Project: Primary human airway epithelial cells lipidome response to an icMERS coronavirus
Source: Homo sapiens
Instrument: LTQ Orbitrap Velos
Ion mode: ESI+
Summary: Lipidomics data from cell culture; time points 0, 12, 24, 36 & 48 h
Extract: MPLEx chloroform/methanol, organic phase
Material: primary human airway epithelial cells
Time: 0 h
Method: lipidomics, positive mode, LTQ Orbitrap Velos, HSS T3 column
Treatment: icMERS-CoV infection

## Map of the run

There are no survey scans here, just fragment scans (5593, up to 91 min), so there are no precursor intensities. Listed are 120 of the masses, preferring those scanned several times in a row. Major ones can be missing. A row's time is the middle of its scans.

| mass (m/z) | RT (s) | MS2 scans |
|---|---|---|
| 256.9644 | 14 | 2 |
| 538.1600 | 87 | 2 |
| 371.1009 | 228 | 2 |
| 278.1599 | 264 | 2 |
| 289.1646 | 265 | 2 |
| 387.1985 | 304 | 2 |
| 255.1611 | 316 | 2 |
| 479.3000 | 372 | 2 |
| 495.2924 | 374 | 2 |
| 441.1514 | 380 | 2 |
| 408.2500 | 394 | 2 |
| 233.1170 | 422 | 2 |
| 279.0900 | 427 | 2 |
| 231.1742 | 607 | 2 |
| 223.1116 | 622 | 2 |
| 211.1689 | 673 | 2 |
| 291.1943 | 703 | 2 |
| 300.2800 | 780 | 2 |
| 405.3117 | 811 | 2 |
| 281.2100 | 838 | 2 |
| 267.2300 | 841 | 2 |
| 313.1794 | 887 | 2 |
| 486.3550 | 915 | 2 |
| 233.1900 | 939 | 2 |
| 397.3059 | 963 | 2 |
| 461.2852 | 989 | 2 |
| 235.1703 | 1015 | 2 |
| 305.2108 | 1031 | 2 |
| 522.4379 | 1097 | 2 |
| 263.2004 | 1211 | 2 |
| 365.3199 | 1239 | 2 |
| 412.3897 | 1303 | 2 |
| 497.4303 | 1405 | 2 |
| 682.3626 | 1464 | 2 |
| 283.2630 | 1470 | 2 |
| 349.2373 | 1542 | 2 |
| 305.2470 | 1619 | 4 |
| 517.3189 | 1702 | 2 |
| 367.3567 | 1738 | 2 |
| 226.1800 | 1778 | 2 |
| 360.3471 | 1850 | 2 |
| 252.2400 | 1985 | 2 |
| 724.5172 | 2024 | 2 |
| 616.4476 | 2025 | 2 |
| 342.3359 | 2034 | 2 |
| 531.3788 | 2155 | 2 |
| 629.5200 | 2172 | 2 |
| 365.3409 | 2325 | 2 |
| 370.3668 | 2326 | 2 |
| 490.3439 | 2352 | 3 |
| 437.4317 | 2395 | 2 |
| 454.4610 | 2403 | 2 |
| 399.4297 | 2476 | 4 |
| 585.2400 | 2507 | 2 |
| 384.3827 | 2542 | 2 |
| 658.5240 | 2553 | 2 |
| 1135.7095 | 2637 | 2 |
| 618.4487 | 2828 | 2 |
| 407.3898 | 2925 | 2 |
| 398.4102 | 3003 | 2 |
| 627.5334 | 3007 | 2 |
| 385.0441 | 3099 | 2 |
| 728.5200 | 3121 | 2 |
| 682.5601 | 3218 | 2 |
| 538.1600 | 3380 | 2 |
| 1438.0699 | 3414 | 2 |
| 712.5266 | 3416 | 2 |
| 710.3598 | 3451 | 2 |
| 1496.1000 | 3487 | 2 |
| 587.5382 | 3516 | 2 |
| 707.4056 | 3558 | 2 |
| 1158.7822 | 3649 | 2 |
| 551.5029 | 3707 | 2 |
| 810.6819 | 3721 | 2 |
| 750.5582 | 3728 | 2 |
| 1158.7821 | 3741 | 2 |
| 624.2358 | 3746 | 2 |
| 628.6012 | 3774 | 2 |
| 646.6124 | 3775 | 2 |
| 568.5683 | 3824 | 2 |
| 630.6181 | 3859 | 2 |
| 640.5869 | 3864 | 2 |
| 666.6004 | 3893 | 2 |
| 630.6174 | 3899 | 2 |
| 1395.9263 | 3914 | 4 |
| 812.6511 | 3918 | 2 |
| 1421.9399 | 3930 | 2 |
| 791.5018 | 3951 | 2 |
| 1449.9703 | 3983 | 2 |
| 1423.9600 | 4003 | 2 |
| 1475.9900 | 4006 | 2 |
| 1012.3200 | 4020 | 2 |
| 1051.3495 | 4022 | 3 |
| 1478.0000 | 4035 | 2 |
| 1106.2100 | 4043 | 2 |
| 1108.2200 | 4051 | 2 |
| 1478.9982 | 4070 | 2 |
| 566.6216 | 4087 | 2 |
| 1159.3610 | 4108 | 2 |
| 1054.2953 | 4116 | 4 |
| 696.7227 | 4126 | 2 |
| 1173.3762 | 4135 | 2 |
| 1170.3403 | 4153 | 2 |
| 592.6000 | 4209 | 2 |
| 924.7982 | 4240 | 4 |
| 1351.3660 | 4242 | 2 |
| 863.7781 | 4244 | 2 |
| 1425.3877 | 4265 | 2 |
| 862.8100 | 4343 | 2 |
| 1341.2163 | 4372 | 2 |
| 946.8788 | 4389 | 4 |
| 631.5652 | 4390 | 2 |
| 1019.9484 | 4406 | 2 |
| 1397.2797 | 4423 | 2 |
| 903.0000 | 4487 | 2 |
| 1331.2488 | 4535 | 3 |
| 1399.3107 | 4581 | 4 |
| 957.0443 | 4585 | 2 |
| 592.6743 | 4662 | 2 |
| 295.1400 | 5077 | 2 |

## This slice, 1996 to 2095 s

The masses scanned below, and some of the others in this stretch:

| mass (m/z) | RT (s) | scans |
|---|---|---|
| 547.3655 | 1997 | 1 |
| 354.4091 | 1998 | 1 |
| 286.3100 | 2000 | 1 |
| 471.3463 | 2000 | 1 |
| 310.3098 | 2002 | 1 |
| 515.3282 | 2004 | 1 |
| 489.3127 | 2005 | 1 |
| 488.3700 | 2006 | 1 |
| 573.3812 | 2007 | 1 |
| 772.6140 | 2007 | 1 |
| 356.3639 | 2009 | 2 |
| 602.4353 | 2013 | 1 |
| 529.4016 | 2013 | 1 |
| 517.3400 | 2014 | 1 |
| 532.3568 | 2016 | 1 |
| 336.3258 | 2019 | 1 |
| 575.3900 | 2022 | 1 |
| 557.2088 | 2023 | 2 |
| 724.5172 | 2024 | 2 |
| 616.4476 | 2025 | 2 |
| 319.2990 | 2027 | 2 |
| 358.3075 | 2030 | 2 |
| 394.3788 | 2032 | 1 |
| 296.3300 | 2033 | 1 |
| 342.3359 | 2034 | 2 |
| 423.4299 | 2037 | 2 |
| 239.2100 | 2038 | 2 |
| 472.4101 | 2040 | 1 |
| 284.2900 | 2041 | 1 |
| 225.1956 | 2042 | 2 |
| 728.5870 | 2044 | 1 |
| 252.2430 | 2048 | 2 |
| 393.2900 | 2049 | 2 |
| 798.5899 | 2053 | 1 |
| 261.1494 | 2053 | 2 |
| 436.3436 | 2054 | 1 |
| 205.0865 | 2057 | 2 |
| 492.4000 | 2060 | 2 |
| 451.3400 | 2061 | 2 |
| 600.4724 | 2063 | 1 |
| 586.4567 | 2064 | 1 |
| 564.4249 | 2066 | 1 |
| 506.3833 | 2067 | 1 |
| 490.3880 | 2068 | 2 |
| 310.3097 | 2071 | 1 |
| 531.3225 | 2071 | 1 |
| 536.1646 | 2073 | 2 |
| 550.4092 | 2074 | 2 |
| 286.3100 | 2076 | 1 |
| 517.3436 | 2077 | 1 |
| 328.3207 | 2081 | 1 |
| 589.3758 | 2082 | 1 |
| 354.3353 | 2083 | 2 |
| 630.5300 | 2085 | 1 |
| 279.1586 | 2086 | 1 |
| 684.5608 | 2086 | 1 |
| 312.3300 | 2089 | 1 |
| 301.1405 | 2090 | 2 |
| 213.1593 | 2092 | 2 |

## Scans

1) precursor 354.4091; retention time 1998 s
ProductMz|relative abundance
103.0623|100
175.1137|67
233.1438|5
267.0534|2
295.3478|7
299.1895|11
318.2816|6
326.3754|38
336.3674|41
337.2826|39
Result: Best ion formula, uncertain: C24H52N+. Much of the strong signal is not assigned to this ion.

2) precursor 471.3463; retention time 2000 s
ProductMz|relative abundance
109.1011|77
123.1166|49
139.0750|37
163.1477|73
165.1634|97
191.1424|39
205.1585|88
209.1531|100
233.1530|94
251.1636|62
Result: Composition C30H47O4+; not identified further. Estimated probability 0.98.
Annotated peaks:
109.1011: C8H13+
123.1166: C9H15+
139.0750: C8H11O2+
163.1477: C12H19+
165.1634: C12H21+
191.1424: C13H19O+
205.1585: C14H21O+
209.1531: C13H21O2+
233.1530: C15H21O2+
251.1636: C15H23O3+

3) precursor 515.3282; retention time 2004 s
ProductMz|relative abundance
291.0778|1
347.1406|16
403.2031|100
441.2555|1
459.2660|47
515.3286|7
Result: Likely formula C31H47O4P ([M+H]+, ion C31H48O4P+). Estimated probability 0.85.
Annotated peaks:
347.1406: C19H24O4P+
403.2031: C23H32O4P+
459.2660: C27H40O4P+ loss of C4H8
515.3286: C31H48O4P+ precursor

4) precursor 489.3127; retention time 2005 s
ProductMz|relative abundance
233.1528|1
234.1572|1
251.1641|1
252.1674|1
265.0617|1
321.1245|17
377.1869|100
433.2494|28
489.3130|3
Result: Likely formula C29H45O4P ([M+H]+, ion C29H46O4P+). Estimated probability 0.92.
Annotated peaks:
321.1245: C17H22O4P+
377.1869: C21H30O4P+
433.2494: C25H38O4P+ loss of C4H8
489.3130: C29H46O4P+ precursor
Structure candidates for C29H45O4P [M+H]+, most likely first:
bis(2,4-ditert-butylphenyl) methyl phosphate, COP(=O)(Oc1ccc(C(C)(C)C)cc1C(C)(C)C)Oc1ccc(C(C)(C)C)cc1C(C)(C)C (0.33)
something else (0.67)

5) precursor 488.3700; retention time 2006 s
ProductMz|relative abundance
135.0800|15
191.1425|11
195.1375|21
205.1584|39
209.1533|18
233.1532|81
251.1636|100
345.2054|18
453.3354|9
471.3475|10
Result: Likely formula C30H46O4 ([M+NH4]+, ion C30H50NO4+). Estimated probability 0.98.
Annotated peaks:
135.0800: C9H11O+
191.1425: C13H19O+
195.1375: C12H19O2+
205.1584: C14H21O+
209.1533: C13H21O2+
233.1532: C15H21O2+
251.1636: C15H23O3+
345.2054: C21H29O4+
453.3354: C30H45O3+ loss of H2O + NH3
471.3475: C30H47O4+ loss of NH3

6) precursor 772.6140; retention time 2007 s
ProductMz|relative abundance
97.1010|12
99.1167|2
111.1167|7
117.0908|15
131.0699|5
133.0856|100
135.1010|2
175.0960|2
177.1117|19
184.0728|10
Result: [M+NH4]+ of C40H82O12; a weak lead is CCCCCCCCCCCCCCCCCCOCCOCCOCCOCCOCCOCCOCCOCCOCCOCCOCCO or something close to it. Estimated probability 0.60. Class: Organooxygen compounds.
Annotated peaks:
97.1010: C7H13+
111.1167: C8H15+
117.0908: C6H13O2+
131.0699: C6H11O3+
133.0856: C6H13O3+
177.1117: C8H17O4+

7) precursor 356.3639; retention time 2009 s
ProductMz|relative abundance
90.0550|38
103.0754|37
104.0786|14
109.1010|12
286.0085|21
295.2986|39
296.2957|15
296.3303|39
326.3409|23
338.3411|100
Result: By mass alone: 109.1010 C8H13+, 103.0754 C5H11O2+, 90.0550 C3H8NO2+.

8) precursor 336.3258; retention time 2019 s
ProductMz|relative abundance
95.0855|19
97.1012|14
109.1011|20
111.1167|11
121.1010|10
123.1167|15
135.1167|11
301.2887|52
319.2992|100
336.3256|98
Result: Composition C22H42NO+; not identified further. Estimated probability 0.99.
Annotated peaks:
95.0855: C7H11+
97.1012: C7H13+
109.1011: C8H13+
111.1167: C8H15+
121.1010: C9H13+
123.1167: C9H15+
135.1167: C10H15+
301.2887: C22H37+ loss of H2O + NH3
319.2992: C22H39O+ loss of NH3
336.3256: C22H42NO+ precursor

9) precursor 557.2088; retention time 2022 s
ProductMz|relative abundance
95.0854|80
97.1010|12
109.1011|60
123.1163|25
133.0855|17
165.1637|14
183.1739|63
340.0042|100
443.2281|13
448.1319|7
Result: By mass alone: 165.1637 C12H21+, 123.1163 C9H15+, 109.1011 C8H13+, 97.1010 C7H13+, 95.0854 C7H11+.

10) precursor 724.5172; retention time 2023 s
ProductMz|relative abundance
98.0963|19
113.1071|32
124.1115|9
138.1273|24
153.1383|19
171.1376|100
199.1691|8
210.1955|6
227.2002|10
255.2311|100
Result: By mass alone: 153.1383 C9H17N2+, 138.1273 C9H16N+, 124.1115 C8H14N+, 113.1071 C6H13N2+, 98.0963 C6H12N+.

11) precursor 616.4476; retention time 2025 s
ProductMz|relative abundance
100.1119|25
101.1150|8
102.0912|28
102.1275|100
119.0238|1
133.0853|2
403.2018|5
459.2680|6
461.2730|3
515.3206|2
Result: By mass alone: 102.1275 C6H16N+, 102.0912 C5H12NO+, 100.1119 C6H14N+.

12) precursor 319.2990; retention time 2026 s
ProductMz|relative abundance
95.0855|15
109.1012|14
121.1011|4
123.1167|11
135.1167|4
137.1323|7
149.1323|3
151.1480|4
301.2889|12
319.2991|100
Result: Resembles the [M+H-H2O]+ spectrum of FA 18:2 (m/z 263.2369); the precursor differs by +C4H8. Ion formula C22H39O+. Probably C4H8 more (longer chain); the site is not known. The scaffold is a hypothesis.
Annotated peaks:
95.0855: C7H11+
109.1012: C8H13+
121.1011: C9H13+
123.1167: C9H15+
135.1167: C10H15+
137.1323: C10H17+
149.1323: C11H17+
151.1480: C11H19+
301.2889: C22H37+ loss of H2O
319.2991: C22H39O+ precursor

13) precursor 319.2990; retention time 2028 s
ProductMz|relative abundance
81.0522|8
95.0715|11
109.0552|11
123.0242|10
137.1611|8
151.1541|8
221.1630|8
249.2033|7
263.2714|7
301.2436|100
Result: Composition C22H39O+; not identified further. A better scan would help confirm this. Much of the strong signal is not assigned to this ion.

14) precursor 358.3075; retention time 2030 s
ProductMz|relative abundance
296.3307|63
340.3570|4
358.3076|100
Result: Composition C22H41NNaO+; not identified further. This ion alone may not settle the call.

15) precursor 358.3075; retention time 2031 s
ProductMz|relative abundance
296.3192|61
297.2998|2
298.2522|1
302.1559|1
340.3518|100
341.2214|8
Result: Composition C22H41NNaO+; not identified further. This ion alone may not settle the call. Much of the strong signal is not assigned to this ion.

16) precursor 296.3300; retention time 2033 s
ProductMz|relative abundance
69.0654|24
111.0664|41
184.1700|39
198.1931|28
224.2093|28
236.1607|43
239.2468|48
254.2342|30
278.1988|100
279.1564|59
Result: Unassigned.

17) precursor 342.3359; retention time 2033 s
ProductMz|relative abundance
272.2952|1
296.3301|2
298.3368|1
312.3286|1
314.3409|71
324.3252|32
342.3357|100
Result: Likely formula C21H43NO2 ([M+H]+, ion C21H44NO2+). Estimated probability 0.89.
Annotated peaks:
314.3409: C20H44NO+ loss of CO
324.3252: C21H42NO+ loss of H2O
342.3357: C21H44NO2+ precursor

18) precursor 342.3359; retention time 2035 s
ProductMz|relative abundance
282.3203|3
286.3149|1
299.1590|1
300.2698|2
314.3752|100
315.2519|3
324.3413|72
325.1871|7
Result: Best ion formula, uncertain: C21H44NO2+. Much of the strong signal is not assigned to this ion.

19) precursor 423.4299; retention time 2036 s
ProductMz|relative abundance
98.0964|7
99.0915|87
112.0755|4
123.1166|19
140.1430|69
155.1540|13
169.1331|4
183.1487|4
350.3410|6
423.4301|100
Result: [M+H]+ of C27H54N2O; a weak lead is N-(2,2,6,6-tetramethylpiperidin-4-yl)octadecanamide, CCCCCCCCCCCCCCCCCC(=O)NC1CC(C)(C)NC(C)(C)C1 or something close to it. Estimated probability 0.65.
Annotated peaks:
98.0964: C6H12N+
99.0915: C5H11N2+
112.0755: C6H10NO+
123.1166: C9H15+
140.1430: C9H18N+
155.1540: C9H19N2+
169.1331: C9H17N2O+
183.1487: C10H19N2O+
350.3410: C23H44NO+ loss of C4H11N
423.4301: C27H55N2O+ precursor

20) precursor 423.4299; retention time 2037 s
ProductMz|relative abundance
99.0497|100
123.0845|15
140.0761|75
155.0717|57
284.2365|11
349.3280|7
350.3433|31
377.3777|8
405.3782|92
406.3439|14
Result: Best ion formula, uncertain: C27H55N2O+. A better scan would help confirm this. Much of the strong signal is not assigned to this ion.

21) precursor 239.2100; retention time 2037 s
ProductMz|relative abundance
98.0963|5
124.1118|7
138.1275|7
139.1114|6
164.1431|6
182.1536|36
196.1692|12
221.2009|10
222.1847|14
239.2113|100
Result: Likely formula C14H26N2O ([M+H]+, ion C14H27N2O+). Estimated probability 0.72.
Annotated peaks:
98.0963: C6H12N+
124.1118: C8H14N+
138.1275: C9H16N+
139.1114: C9H15O+
164.1431: C11H18N+ loss of C3H9NO
182.1536: C11H20NO+ loss of C3H7N
196.1692: C12H22NO+ loss of C2H5N
221.2009: C14H25N2+ loss of H2O
222.1847: C14H24NO+ loss of NH3
239.2113: C14H27N2O+ precursor

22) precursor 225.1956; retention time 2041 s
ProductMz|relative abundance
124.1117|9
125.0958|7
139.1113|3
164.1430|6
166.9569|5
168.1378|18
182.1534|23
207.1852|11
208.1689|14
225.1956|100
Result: Likely formula C13H24N2O ([M+H]+, ion C13H25N2O+). Estimated probability 0.78.
Annotated peaks:
124.1117: C8H14N+
125.0958: C8H13O+
139.1113: C9H15O+ loss of C4H10N2
164.1430: C11H18N+ loss of C2H7NO
168.1378: C10H18NO+ loss of C3H7N
182.1534: C11H20NO+ loss of C2H5N
207.1852: C13H23N2+ loss of H2O
208.1689: C13H22NO+ loss of NH3
225.1956: C13H25N2O+ precursor

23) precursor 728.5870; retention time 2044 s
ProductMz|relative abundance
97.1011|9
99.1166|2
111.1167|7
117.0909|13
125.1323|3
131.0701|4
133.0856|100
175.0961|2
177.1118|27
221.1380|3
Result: [M+NH4]+ of C38H78O11; a weak lead is CCCCCCCCCCCCCCCCCCOCCOCCOCCOCCOCCOCCOCCOCCOCCOCCO or something close to it. Estimated probability 0.51. Class: Organooxygen compounds.
Annotated peaks:
97.1011: C7H13+
111.1167: C8H15+
117.0909: C6H13O2+
131.0701: C6H11O3+

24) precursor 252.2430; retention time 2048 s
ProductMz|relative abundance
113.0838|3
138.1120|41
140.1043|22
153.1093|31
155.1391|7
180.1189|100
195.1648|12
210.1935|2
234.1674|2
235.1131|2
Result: Composition C15H30N3+; not identified further. A better scan would help confirm this. Much of the strong signal is not assigned to this ion.

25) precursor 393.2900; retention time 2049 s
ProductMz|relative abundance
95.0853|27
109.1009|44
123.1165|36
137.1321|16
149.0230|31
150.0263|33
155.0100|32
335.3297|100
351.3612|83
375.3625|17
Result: By mass alone: 137.1321 C10H17+, 123.1165 C9H15+, 109.1009 C8H13+, 95.0853 C7H11+.

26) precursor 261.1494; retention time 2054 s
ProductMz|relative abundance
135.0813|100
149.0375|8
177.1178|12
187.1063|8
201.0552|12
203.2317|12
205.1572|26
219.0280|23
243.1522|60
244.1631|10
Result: Composition C16H21O3+; not identified further. A better scan would help confirm this. Much of the strong signal is not assigned to this ion.

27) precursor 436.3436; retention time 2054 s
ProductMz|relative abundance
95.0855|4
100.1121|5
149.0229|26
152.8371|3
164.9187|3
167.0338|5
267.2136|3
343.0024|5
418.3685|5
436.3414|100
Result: By mass alone: 100.1121 C6H14N+, 95.0855 C7H11+.

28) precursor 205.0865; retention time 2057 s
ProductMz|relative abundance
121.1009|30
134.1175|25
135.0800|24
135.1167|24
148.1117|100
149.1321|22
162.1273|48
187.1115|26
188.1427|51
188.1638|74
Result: Composition C12H13O3+; not identified further. May be an in-source fragment.

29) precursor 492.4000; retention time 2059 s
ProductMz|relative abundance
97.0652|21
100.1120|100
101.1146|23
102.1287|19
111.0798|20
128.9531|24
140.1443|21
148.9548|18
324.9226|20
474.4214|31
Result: By mass alone: 100.1120 C6H14N+, 97.0652 C6H9O+.

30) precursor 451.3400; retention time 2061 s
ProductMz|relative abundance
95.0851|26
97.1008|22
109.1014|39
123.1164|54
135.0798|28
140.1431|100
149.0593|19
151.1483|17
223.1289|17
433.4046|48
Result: By mass alone: 151.1483 C11H19+, 140.1431 C9H18N+, 123.1164 C9H15+, 109.1014 C8H13+, 97.1008 C7H13+, 95.0851 C7H11+.

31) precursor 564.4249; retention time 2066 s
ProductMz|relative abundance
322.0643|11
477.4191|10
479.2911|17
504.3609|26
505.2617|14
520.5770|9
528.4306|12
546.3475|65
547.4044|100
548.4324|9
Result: Best ion formula, uncertain: C33H58NO6+.

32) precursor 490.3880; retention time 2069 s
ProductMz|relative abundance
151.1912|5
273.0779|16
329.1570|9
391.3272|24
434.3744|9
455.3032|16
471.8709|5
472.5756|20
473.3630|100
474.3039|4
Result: Composition C30H52NO4+; not identified further. Estimated probability 0.92.
Annotated peaks:
473.3630: C30H49O4+ loss of NH3

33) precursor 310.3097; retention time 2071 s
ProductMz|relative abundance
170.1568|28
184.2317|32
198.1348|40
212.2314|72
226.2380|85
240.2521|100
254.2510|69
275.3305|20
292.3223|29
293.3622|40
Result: Best ion formula, uncertain: C20H40NO+. A better scan would help confirm this. Much of the strong signal is not assigned to this ion.

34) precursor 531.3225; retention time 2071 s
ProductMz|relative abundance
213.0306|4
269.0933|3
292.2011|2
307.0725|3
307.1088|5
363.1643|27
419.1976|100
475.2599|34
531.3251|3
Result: Best ion formula, uncertain: C31H48O5P+. Estimated probability 0.62.
Annotated peaks:
213.0306: C9H10O4P+
307.1088: C16H20O4P+
419.1976: C23H32O5P+
475.2599: C27H40O5P+ loss of C4H8
531.3251: C31H48O5P+ precursor

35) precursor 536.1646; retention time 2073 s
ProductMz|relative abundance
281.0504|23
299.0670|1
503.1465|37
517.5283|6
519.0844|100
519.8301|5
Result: Reads as siloxane background ion. A better scan would help confirm this. Estimated probability 0.93.

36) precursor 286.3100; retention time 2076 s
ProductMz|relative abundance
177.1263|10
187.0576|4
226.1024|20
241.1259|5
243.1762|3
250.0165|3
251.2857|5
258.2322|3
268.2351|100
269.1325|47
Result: Best ion formula, uncertain: C18H40NO+. Much of the strong signal is not assigned to this ion.

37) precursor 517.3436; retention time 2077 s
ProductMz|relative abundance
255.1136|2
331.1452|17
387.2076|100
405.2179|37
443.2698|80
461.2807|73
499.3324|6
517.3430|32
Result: Formula candidates: C31H50O4P+, score 0.52; C33H45N2O3+, score 0.10. The first would be C31H49O4P as [M+H]+. Assuming C31H50O4P+: peaks explained: 499.3324 C31H48O3P+, 461.2807 C27H42O4P+, 443.2698 C27H40O3P+, 405.2179 C23H34O4P+, 387.2076 C23H32O3P+, 331.1452 C19H24O3P+. Mass differences fit C4H8 to 461.2807.

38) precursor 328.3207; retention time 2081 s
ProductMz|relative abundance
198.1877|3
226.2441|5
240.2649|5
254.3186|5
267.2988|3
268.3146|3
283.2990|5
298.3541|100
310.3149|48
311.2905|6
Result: Composition C20H42NO2+; not identified further.

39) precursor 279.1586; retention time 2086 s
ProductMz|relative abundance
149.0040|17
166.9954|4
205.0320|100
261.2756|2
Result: Best ion formula, uncertain: C16H23O4+. This ion alone may not settle the call. Much of the strong signal is not assigned to this ion.

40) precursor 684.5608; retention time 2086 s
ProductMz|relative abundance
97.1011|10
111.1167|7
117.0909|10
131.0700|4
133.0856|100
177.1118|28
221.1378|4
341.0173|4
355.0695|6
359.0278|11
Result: [M+NH4]+ of C36H74O10; a weak lead is CCCCCCCCCCCCCCCCCCOCCOCCOCCOCCOCCOCCOCCOCCOCCO or something close to it. Estimated probability 0.62. Class: Organooxygen compounds.
Annotated peaks:
97.1011: C7H13+
111.1167: C8H15+
117.0909: C6H13O2+

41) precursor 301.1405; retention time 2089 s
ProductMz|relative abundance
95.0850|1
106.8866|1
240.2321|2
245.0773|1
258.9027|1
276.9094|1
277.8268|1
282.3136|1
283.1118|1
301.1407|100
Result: Best ion formula, uncertain: C16H22NaO4+.

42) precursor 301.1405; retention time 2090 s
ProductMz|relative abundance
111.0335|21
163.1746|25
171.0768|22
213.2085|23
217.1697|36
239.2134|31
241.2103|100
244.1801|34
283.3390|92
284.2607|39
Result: Best ion formula, uncertain: C16H22NaO4+.

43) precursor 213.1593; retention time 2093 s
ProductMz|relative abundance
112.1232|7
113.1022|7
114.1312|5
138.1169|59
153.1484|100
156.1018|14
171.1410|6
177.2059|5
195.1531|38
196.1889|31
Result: Best ion formula, uncertain: C11H21N2O2+. Much of the strong signal is not assigned to this ion.

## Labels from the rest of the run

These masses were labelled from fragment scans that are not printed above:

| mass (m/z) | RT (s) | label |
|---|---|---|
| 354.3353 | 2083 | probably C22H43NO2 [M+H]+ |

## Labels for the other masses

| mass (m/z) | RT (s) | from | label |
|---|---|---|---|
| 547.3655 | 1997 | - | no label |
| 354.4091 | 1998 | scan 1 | tentatively C24H52N+ (the spectrum may be mixed) |
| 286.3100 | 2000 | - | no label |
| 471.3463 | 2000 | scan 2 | C30H47O4+ |
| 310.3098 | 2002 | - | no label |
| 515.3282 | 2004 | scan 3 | probably C31H47O4P [M+H]+ |
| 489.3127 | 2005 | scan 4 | probably C29H45O4P [M+H]+ |
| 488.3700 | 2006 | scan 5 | probably C30H46O4 [M+NH4]+ |
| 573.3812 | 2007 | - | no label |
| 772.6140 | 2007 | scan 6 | tentatively CCCCCCCCCCCCCCCCCCOCCOCCOCCOCCOCCOCCOCCOCCOCCOCCOCCO or an isomer, C40H82O12 [M+NH4]+, usually a lab contaminant |
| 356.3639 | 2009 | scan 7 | no label |
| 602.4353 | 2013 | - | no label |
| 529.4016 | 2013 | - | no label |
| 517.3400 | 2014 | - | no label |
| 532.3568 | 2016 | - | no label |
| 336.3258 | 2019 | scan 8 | C22H42NO+ |
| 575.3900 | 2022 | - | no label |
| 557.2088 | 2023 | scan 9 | no label |
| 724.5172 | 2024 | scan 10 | no label |
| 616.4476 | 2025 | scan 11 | no label |
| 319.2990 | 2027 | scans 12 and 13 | C22H39O+ |
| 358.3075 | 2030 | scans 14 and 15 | probably C22H41NNaO+ |
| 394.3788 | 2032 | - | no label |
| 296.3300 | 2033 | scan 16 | no label |
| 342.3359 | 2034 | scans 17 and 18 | probably C21H43NO2 [M+H]+ |
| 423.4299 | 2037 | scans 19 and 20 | tentatively N-(2,2,6,6-tetramethylpiperidin-4-yl)octadecanamide or an isomer, C27H54N2O [M+H]+, usually a lab contaminant |
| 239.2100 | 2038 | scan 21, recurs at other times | probably C14H26N2O [M+H]+ (perhaps background, or a peak's tail) |
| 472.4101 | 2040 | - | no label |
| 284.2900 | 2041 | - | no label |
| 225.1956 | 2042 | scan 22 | probably C13H24N2O [M+H]+ |
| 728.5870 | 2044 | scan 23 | tentatively CCCCCCCCCCCCCCCCCCOCCOCCOCCOCCOCCOCCOCCOCCOCCOCCO or an isomer, C38H78O11 [M+NH4]+, usually a lab contaminant |
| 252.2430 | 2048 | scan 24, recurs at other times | probably C15H30N3+ (the spectrum may be mixed) (perhaps background, or a peak's tail) |
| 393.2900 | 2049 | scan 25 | no label |
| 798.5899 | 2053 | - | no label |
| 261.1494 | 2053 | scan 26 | probably C16H21O3+ (the spectrum may be mixed) |
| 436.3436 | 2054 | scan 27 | no label |
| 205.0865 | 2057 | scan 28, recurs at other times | probably C12H13O3+ (perhaps background, or a peak's tail) |
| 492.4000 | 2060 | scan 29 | no label |
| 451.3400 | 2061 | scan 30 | no label |
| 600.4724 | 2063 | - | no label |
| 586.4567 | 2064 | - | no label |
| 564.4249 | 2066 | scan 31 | tentatively C33H58NO6+ |
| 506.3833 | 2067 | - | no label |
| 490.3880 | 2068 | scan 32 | C30H52NO4+ |
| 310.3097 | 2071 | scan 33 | tentatively C20H40NO+ (the spectrum may be mixed) |
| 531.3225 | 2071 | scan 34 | tentatively C31H48O5P+ |
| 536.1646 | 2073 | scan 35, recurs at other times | probably a siloxane background ion (perhaps background, or a peak's tail) |
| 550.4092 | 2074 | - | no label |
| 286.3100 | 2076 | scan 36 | tentatively C18H40NO+ (the spectrum may be mixed) |
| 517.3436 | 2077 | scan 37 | no label |
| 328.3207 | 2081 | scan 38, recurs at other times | probably C20H42NO2+ (perhaps background, or a peak's tail) |
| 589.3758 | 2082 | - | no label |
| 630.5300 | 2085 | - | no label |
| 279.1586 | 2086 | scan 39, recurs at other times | tentatively C16H23O4+ (the spectrum may be mixed) (perhaps background, or a peak's tail) |
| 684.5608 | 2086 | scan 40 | tentatively CCCCCCCCCCCCCCCCCCOCCOCCOCCOCCOCCOCCOCCOCCOCCO or an isomer, C36H74O10 [M+NH4]+, usually a lab contaminant |
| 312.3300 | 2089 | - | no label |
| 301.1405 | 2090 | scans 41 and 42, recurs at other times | tentatively C16H22NaO4+ (perhaps background, or a peak's tail) |
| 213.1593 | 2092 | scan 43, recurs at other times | tentatively C11H21N2O2+ (the spectrum may be mixed) (perhaps background, or a peak's tail) |